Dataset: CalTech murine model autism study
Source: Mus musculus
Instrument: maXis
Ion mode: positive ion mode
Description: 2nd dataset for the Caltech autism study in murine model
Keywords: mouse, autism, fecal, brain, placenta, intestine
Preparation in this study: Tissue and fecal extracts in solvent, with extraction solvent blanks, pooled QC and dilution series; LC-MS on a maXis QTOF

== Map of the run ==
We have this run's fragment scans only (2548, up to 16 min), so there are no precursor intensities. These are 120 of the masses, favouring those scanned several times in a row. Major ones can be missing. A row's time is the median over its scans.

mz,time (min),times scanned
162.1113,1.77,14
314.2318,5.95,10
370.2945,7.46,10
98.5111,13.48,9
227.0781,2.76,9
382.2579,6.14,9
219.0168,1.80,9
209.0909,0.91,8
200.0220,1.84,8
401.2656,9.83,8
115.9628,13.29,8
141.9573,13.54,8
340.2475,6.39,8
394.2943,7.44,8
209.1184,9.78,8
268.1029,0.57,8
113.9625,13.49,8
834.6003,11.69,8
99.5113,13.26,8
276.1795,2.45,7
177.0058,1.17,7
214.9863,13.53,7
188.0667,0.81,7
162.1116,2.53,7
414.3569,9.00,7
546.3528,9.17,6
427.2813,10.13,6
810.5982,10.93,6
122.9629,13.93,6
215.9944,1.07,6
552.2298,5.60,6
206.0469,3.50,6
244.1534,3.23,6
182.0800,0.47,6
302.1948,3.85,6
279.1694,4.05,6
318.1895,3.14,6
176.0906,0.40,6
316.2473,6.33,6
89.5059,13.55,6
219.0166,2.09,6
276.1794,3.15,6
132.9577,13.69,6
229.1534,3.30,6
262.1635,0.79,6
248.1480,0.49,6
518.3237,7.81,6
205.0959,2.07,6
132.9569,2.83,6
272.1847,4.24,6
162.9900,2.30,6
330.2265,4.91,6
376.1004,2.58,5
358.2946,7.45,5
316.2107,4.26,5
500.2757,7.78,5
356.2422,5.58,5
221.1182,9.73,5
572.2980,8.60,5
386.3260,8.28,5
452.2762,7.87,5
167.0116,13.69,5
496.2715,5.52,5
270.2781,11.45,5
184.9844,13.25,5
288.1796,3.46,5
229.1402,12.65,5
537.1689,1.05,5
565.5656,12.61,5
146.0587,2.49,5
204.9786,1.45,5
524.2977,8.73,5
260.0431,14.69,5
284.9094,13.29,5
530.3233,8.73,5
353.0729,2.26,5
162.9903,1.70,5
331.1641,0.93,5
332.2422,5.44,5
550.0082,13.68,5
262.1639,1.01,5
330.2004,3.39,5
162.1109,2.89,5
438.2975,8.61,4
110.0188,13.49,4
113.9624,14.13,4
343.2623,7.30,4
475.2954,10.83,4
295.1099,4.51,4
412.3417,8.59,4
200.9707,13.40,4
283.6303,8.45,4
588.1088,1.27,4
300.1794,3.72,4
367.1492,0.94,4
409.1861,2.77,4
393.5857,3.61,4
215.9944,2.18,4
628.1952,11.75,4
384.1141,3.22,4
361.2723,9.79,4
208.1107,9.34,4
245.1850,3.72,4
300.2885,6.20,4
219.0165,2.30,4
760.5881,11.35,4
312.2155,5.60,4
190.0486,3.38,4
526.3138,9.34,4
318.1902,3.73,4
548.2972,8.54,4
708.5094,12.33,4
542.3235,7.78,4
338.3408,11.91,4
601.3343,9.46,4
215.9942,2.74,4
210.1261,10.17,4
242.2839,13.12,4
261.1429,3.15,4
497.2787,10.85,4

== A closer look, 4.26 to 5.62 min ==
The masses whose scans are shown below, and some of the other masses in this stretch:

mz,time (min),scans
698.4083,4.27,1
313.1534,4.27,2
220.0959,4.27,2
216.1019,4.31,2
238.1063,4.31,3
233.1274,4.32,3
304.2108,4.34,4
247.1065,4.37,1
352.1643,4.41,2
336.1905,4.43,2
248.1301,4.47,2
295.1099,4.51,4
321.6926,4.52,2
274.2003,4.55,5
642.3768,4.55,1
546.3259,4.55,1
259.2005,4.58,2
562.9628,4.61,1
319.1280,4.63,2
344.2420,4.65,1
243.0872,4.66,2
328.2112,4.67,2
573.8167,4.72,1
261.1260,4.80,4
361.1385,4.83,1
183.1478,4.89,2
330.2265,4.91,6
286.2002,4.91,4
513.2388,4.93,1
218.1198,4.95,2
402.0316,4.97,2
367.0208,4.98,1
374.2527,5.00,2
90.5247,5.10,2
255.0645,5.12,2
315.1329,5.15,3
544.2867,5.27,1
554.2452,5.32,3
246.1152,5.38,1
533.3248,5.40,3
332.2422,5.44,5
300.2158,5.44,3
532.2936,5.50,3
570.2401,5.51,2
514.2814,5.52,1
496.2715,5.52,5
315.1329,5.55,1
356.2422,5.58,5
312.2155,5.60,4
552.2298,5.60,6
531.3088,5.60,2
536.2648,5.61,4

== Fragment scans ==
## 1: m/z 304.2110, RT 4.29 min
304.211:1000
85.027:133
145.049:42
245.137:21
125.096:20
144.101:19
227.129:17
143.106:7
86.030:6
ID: [M+H]+ of CAR 8:0;O, C15H29NO5 (rule-based lipid annotation). The places of the oxygens and of any double bond are not determined.
Annotated peaks: 304.211 precursor | 245.137 C12H21O5+ (loss of C3H9N) | 145.049 C6H9O4+ (loss of C9H21NO) | 144.101 C7H14NO2+ (loss of C8H16O3) | 143.106 C8H15O2+ (loss of C7H15NO3) | 125.096 C8H13O+ (loss of C7H17NO4) | 85.027 C4H5O2+

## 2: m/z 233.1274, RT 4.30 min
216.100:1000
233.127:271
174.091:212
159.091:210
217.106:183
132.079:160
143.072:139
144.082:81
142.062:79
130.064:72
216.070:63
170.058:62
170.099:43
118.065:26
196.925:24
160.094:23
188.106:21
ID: Level 3: C13H16N2O2 | [M+H]+ | Tryptophan ethyl ester or isomer | CCOC(=O)C(N)Cc1c[nH]c2ccccc12.
Annotated peaks: 233.127 precursor | 216.100 C13H14NO2+ (loss of NH3) | 174.091 C11H12NO+ (loss of C2H5NO) | 170.058 C11H8NO+ | 159.091 C10H11N2+ (loss of C3H6O2) | 132.079 C9H10N+ (loss of C4H7NO2) | 130.064 C9H8N+ (loss of C4H9NO2)

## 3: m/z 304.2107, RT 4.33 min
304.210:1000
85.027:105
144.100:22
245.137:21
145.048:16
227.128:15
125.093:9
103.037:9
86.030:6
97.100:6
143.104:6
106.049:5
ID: [M+H]+ of CAR 8:0;O, C15H29NO5 (rule-based lipid annotation).
Annotated peaks: 304.210 precursor | 245.137 C12H21O5+ (loss of C3H9N) | 227.128 C12H19O4+ | 145.048 C6H9O4+ (loss of C9H21NO) | 144.100 C7H14NO2+ (loss of C8H16O3) | 106.049 C3H8NO3+ (loss of C12H22O2) | 103.037 C4H7O3+ | 97.100 C7H13+ | 85.027 C4H5O2+

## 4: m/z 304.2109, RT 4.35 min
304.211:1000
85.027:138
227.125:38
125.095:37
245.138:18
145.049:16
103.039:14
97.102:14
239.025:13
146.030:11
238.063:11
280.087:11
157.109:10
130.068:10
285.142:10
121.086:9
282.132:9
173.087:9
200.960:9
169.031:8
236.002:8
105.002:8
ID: The ion is C15H30NO5+. Confidence 0.96.
Annotated peaks: 304.211 precursor | 245.138 C12H21O5+ (loss of C3H9N) | 227.125 C12H19O4+ | 145.049 C6H9O4+ (loss of C9H21NO) | 125.095 C8H13O+ (loss of C7H17NO4) | 121.086 C5H13O3+ (loss of C10H17NO2) | 103.039 C4H7O3+ | 97.102 C7H13+ | 85.027 C4H5O2+

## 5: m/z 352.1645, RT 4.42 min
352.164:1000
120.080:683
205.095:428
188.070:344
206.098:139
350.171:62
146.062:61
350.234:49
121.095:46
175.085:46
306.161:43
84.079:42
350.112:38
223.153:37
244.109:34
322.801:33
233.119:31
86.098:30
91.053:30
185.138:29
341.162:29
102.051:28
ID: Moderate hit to H-phe-trp-oh, NC(Cc1ccccc1)C(=O)NC(Cc1c[nH]c2ccccc12)C(=O)O; C20H21N3O3 as [M+H]+. The formula is firmer than the structure.
Annotated peaks: 352.164 precursor | 205.095 C11H13N2O2+ (loss of C9H9NO) | 188.070 C11H10NO2+ (loss of C9H12N2O) | 175.085 C10H11N2O+ (loss of C10H11NO2) | 120.080 C8H10N+

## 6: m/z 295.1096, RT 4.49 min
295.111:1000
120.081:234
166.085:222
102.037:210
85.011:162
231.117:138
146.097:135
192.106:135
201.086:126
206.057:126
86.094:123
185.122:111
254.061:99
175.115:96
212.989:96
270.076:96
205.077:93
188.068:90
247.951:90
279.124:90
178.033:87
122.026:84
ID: Best ion formula, uncertain: C14H19N2O3S+. A better scan would help confirm this.

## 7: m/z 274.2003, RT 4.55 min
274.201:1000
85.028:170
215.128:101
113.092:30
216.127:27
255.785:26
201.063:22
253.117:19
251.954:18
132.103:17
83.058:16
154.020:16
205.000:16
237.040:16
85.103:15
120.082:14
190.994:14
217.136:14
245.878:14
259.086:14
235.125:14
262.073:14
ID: The ion is C14H28NO4+. Confidence 0.95.
Annotated peaks: 274.201 precursor | 215.128 C11H19O4+ (loss of C3H9N) | 85.028 C4H5O2+ (loss of C10H23NO2)

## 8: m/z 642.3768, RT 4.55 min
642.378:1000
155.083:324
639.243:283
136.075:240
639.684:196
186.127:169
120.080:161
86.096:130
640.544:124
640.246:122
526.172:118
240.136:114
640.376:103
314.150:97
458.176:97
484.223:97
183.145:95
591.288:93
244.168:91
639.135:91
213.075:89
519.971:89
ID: Low-mass fragments fit 86.096 C5H12N+.

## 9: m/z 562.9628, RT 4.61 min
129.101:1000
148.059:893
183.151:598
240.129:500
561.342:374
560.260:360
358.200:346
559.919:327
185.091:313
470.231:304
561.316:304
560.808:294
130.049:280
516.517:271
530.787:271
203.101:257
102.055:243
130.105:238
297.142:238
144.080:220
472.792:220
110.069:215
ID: Low-mass fragments fit 144.080 C10H10N+, 130.049 C5H8NO3+, 102.055 C4H8NO2+.

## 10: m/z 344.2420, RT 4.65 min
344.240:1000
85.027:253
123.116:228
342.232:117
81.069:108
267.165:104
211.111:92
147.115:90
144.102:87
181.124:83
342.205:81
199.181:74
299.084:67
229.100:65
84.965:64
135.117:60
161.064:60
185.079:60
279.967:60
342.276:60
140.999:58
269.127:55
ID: Level 3: CAR 11:1;O | C18H33NO5 | [M+H]+.
Annotated peaks: 344.240 precursor | 185.079 C9H13O4+ (loss of C9H21NO) | 147.115 C11H15+ | 144.102 C7H14NO2+ | 135.117 C10H15+ | 123.116 C9H15+ | 85.027 C4H5O2+ | 81.069 C6H9+

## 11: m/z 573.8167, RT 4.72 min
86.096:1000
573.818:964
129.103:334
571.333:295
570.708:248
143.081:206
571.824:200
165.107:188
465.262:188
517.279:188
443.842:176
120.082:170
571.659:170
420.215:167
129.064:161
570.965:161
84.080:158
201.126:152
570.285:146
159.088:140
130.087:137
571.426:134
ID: Low-mass fragments fit 86.096 C5H12N+, 84.080 C5H10N+.

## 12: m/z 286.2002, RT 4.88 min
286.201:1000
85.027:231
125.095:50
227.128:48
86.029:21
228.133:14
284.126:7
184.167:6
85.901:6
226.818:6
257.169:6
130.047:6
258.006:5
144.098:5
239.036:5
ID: The ion is C15H28NO4+. Confidence 1.00.
Annotated peaks: 286.201 precursor | 227.128 C12H19O4+ (loss of C3H9N) | 125.095 C8H13O+ (loss of C7H15NO3) | 85.027 C4H5O2+

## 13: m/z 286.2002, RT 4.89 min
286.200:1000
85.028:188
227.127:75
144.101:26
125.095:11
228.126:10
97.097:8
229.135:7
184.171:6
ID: The ion is C15H28NO4+. Confidence 1.00.
Annotated peaks: 286.200 precursor | 227.127 C12H19O4+ (loss of C3H9N) | 144.101 C7H14NO2+ (loss of C8H14O2) | 125.095 C8H13O+ (loss of C7H15NO3) | 85.028 C4H5O2+

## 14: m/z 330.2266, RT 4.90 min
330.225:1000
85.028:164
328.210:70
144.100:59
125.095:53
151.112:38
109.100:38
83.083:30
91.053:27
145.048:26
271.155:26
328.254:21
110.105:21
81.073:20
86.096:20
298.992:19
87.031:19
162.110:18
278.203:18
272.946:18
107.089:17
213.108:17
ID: Fragments are those of a acylcarnitine. Mass fits CAR 10:1;O, C17H31NO5, as [M+H]+.
Annotated peaks: 330.225 precursor | 162.110 C7H16NO3+ (loss of C10H16O2) | 151.112 C10H15O+ (loss of C7H17NO4) | 145.048 C6H9O4+ (loss of C11H23NO) | 144.100 C7H14NO2+ (loss of C10H18O3) | 125.095 C8H13O+ | 109.100 C8H13+ | 91.053 C7H7+ | 86.096 C5H12N+ | 85.028 C4H5O2+

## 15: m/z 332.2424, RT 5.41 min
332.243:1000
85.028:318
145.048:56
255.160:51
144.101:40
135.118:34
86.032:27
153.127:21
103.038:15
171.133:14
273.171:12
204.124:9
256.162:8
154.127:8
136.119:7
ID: Fragments are those of a acylcarnitine. Mass fits CAR 10:0;O, C17H33NO5, as [M+H]+. The places of the oxygens and of any double bond are not determined.
Annotated peaks: 332.243 precursor | 153.127 C10H17O+ (loss of C7H17NO4) | 145.048 C6H9O4+ (loss of C11H25NO) | 144.101 C7H14NO2+ (loss of C10H20O3) | 103.038 C4H7O3+ | 85.028 C4H5O2+

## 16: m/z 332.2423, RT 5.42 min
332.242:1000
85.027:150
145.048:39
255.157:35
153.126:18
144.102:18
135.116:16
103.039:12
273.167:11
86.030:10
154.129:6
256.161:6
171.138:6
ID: acylcarnitine; CAR 10:0;O; C17H33NO5; [M+H]+.
Annotated peaks: 332.242 precursor | 273.167 C14H25O5+ (loss of C3H9N) | 255.157 C14H23O4+ | 153.126 C10H17O+ (loss of C7H17NO4) | 145.048 C6H9O4+ (loss of C11H25NO) | 144.102 C7H14NO2+ (loss of C10H20O3) | 135.116 C10H15+ | 103.039 C4H7O3+ | 85.027 C4H5O2+

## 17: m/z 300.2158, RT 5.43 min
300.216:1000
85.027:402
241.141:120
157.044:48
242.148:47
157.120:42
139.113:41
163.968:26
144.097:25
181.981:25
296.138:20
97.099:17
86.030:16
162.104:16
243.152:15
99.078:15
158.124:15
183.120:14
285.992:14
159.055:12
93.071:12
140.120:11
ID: The ion is C16H30NO4+. Confidence 0.97.
Annotated peaks: 300.216 precursor | 241.141 C13H21O4+ (loss of C3H9N) | 157.120 C9H17O2+ (loss of C7H13NO2) | 97.099 C7H13+ | 85.027 C4H5O2+

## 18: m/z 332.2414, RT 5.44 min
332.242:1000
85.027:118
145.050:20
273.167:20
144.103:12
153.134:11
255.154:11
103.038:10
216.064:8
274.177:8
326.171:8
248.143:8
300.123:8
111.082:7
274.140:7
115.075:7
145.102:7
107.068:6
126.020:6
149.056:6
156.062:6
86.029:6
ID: The ion is C17H34NO5+. Confidence 0.95.
Annotated peaks: 332.242 precursor | 273.167 C14H25O5+ (loss of C3H9N) | 145.050 C6H9O4+ (loss of C11H25NO) | 115.075 C6H11O2+ | 103.038 C4H7O3+ | 85.027 C4H5O2+

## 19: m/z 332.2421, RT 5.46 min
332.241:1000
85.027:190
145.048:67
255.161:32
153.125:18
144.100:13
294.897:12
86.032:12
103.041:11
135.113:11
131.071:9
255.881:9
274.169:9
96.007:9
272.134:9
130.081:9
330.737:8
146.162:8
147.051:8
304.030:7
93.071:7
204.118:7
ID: CAR 10:0;O, C17H33NO5, [M+H]+; acylcarnitine by its class-specific fragments.
Annotated peaks: 332.241 precursor | 153.125 C10H17O+ (loss of C7H17NO4) | 145.048 C6H9O4+ (loss of C11H25NO) | 144.100 C7H14NO2+ (loss of C10H20O3) | 96.007 C4H2NO2+ | 85.027 C4H5O2+

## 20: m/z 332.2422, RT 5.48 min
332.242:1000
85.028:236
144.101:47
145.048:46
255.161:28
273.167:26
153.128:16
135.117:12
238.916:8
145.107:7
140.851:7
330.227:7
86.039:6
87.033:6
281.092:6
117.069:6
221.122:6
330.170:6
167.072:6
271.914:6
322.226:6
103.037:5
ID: CAR 10:0;O, C17H33NO5, [M+H]+; acylcarnitine by its class-specific fragments.
Annotated peaks: 332.242 precursor | 273.167 C14H25O5+ (loss of C3H9N) | 145.048 C6H9O4+ (loss of C11H25NO) | 144.101 C7H14NO2+ (loss of C10H20O3) | 135.117 C10H15+ | 85.028 C4H5O2+

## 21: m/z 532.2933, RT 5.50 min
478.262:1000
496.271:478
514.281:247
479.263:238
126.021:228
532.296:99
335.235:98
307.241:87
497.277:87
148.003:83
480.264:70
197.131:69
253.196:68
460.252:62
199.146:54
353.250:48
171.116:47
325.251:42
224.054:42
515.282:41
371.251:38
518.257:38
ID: [M+H]+ of C26H45NO8S; a weak lead is CC(CC(O)C(=O)NCCS(=O)(=O)O)C1CCC2C3C(O)CC4CC(O)CCC4(C)C3CC(O)C12C or something close to it. Confidence 0.51.
Chance of each structure for C26H45NO8S [M+H]+: CC(CC(O)C(=O)NCCS(=O)(=O)O)C1CCC2C3C(O)CC4CC(O)CCC4(C)C3CC(O)C12C 18% | CC(CC(O)C(=O)NCCS(=O)(=O)O)C1CC(O)C2C3C(O)CC4CC(O)CCC4(C)C3CCC12C 3% | none of these 79%
Annotated peaks: 532.296 precursor | 514.281 C26H44NO7S+ (loss of H2O) | 496.271 C26H42NO6S+ (loss of 2 H2O) | 478.262 C26H40NO5S+ (loss of 3 H2O) | 460.252 C26H38NO4S+ | 253.196 C16H29S+ | 224.054 C10H10NO5+ | 199.146 C15H19+ | 197.131 C15H17+ | 171.116 C13H15+ | 126.021 C2H8NO3S+

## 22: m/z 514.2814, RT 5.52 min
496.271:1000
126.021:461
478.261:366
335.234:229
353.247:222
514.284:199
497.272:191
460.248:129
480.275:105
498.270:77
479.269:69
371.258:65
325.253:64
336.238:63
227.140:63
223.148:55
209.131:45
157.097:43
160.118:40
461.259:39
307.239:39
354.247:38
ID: Elutes with scan 21, and together they fit one molecule, C26H45NO8S, as [M+H]+ there and [M+H-H2O]+ here. The ion is then C26H44NO7S+.
Annotated peaks: 514.284 precursor | 496.271 C26H42NO6S+ (loss of H2O) | 478.261 C26H40NO5S+ (loss of 2 H2O) | 460.248 C26H38NO4S+ (loss of 3 H2O) | 335.234 C24H31O+ | 227.140 C16H19O+ | 223.148 C17H19+ | 209.131 C16H17+ | 126.021 C2H8NO3S+

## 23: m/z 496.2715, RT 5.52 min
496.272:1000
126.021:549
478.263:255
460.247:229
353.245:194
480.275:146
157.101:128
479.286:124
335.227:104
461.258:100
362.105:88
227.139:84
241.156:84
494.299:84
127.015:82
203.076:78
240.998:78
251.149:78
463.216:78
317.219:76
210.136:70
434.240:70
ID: Elutes with scan 21, and together they fit one molecule, C26H45NO8S, as [M+H]+ there and [M+H-2H2O]+ here. The ion is then C26H42NO6S+.
Annotated peaks: 496.272 precursor | 478.263 C26H40NO5S+ (loss of H2O) | 460.247 C26H38NO4S+ (loss of 2 H2O) | 353.245 C24H33O2+ | 241.156 C17H21O+ | 157.101 C12H13+ | 126.021 C2H8NO3S+

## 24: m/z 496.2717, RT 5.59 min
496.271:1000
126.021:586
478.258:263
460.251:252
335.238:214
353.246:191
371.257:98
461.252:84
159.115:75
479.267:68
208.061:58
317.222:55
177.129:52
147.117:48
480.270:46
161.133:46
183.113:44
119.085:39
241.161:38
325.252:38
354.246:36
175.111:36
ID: Appears at about the same time as scan 21, and together they fit one molecule, C26H45NO8S, as [M+H]+ there and [M+H-2H2O]+ here. That would make the ion C26H42NO6S+.
Annotated peaks: 496.271 precursor | 478.258 C26H40NO5S+ (loss of H2O) | 460.251 C26H38NO4S+ (loss of 2 H2O) | 354.246 C20H36NO2S+ (loss of C6H6O4) | 317.222 C24H29+ | 241.161 C14H25OS+ | 208.061 C7H14NO4S+ | 177.129 C9H21OS+ | 175.111 C12H15O+ | 161.133 C12H17+ | 159.115 C12H15+ | 147.117 C11H15+ | 126.021 C2H8NO3S+

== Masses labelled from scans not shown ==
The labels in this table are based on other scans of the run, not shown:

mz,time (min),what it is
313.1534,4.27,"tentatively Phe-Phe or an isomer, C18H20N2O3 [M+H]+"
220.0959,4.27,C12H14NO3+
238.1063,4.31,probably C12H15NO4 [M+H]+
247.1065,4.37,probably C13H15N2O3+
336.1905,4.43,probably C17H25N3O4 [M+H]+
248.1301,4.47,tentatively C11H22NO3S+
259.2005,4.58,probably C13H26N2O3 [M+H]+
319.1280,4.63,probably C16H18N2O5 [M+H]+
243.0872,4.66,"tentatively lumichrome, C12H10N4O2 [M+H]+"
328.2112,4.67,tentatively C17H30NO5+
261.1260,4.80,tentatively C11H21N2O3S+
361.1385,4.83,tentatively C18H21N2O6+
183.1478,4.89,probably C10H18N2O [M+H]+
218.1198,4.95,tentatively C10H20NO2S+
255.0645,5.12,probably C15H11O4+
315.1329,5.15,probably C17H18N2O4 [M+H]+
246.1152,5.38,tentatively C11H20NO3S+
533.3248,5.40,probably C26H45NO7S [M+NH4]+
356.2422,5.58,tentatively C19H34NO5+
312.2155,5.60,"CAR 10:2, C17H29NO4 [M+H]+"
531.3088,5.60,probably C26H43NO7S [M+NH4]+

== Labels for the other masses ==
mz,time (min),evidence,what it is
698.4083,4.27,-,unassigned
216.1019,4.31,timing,probably [M+H-NH3]+ of the molecule that gives 233.1274 (tentatively Tryptophan ethyl ester or an isomer)
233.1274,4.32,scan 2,"tentatively Tryptophan ethyl ester or an isomer, C13H16N2O2 [M+H]+"
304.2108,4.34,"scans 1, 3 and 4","CAR 8:0;O, C15H29NO5 [M+H]+"
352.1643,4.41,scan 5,"tentatively H-phe-trp-oh or an isomer, C20H21N3O3 [M+H]+"
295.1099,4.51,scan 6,tentatively C14H19N2O3S+
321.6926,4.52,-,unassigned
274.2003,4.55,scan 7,C14H28NO4+
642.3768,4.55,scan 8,unassigned
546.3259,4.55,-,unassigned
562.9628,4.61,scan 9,unassigned
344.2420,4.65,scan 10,"CAR 11:1;O, C18H33NO5 [M+H]+"
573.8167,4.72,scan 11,unassigned
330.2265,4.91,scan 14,"CAR 10:1;O, C17H31NO5 [M+H]+"
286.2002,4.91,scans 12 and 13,C15H28NO4+
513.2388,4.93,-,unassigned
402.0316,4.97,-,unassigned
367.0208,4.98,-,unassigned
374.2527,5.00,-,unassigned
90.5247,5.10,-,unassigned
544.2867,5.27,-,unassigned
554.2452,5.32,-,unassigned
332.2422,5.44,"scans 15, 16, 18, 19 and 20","CAR 10:0;O, C17H33NO5 [M+H]+"
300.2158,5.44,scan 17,C16H30NO4+
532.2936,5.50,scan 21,"tentatively CC(CC(O)C(=O)NCCS(=O)(=O)O)C1CCC2C3C(O)CC4CC(O)CCC4(C)C3CC(O)C12C or an isomer, C26H45NO8S [M+H]+"
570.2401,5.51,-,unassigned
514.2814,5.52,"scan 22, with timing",probably [M+H-H2O]+ of the molecule that gives 532.2936 (C26H45NO8S)
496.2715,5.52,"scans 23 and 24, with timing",probably [M+H-2H2O]+ of the molecule that gives 532.2936 (C26H45NO8S)
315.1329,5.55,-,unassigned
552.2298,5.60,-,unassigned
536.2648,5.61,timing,probably [M+Na]+ of the molecule that gives 531.3088 (C26H43NO7S)

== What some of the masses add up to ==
- At 4.32 min, 2 masses probably come from one molecule, tentatively Tryptophan ethyl ester or an isomer (C13H16N2O2): 233.1274 [M+H]+ and 216.1019 [M+H-NH3]+.
- At 5.50 min, 3 masses probably come from one molecule, tentatively CC(CC(O)C(=O)NCCS(=O)(=O)O)C1CCC2C3C(O)CC4CC(O)CCC4(C)C3CC(O)C12C or an isomer (C26H45NO8S): 532.2936 [M+H]+, 514.2814 [M+H-H2O]+ and 496.2715 [M+H-2H2O]+.
- At 5.60 min, 2 masses probably come from one molecule, C26H43NO7S: 531.3088 [M+NH4]+ and 536.2648 [M+Na]+.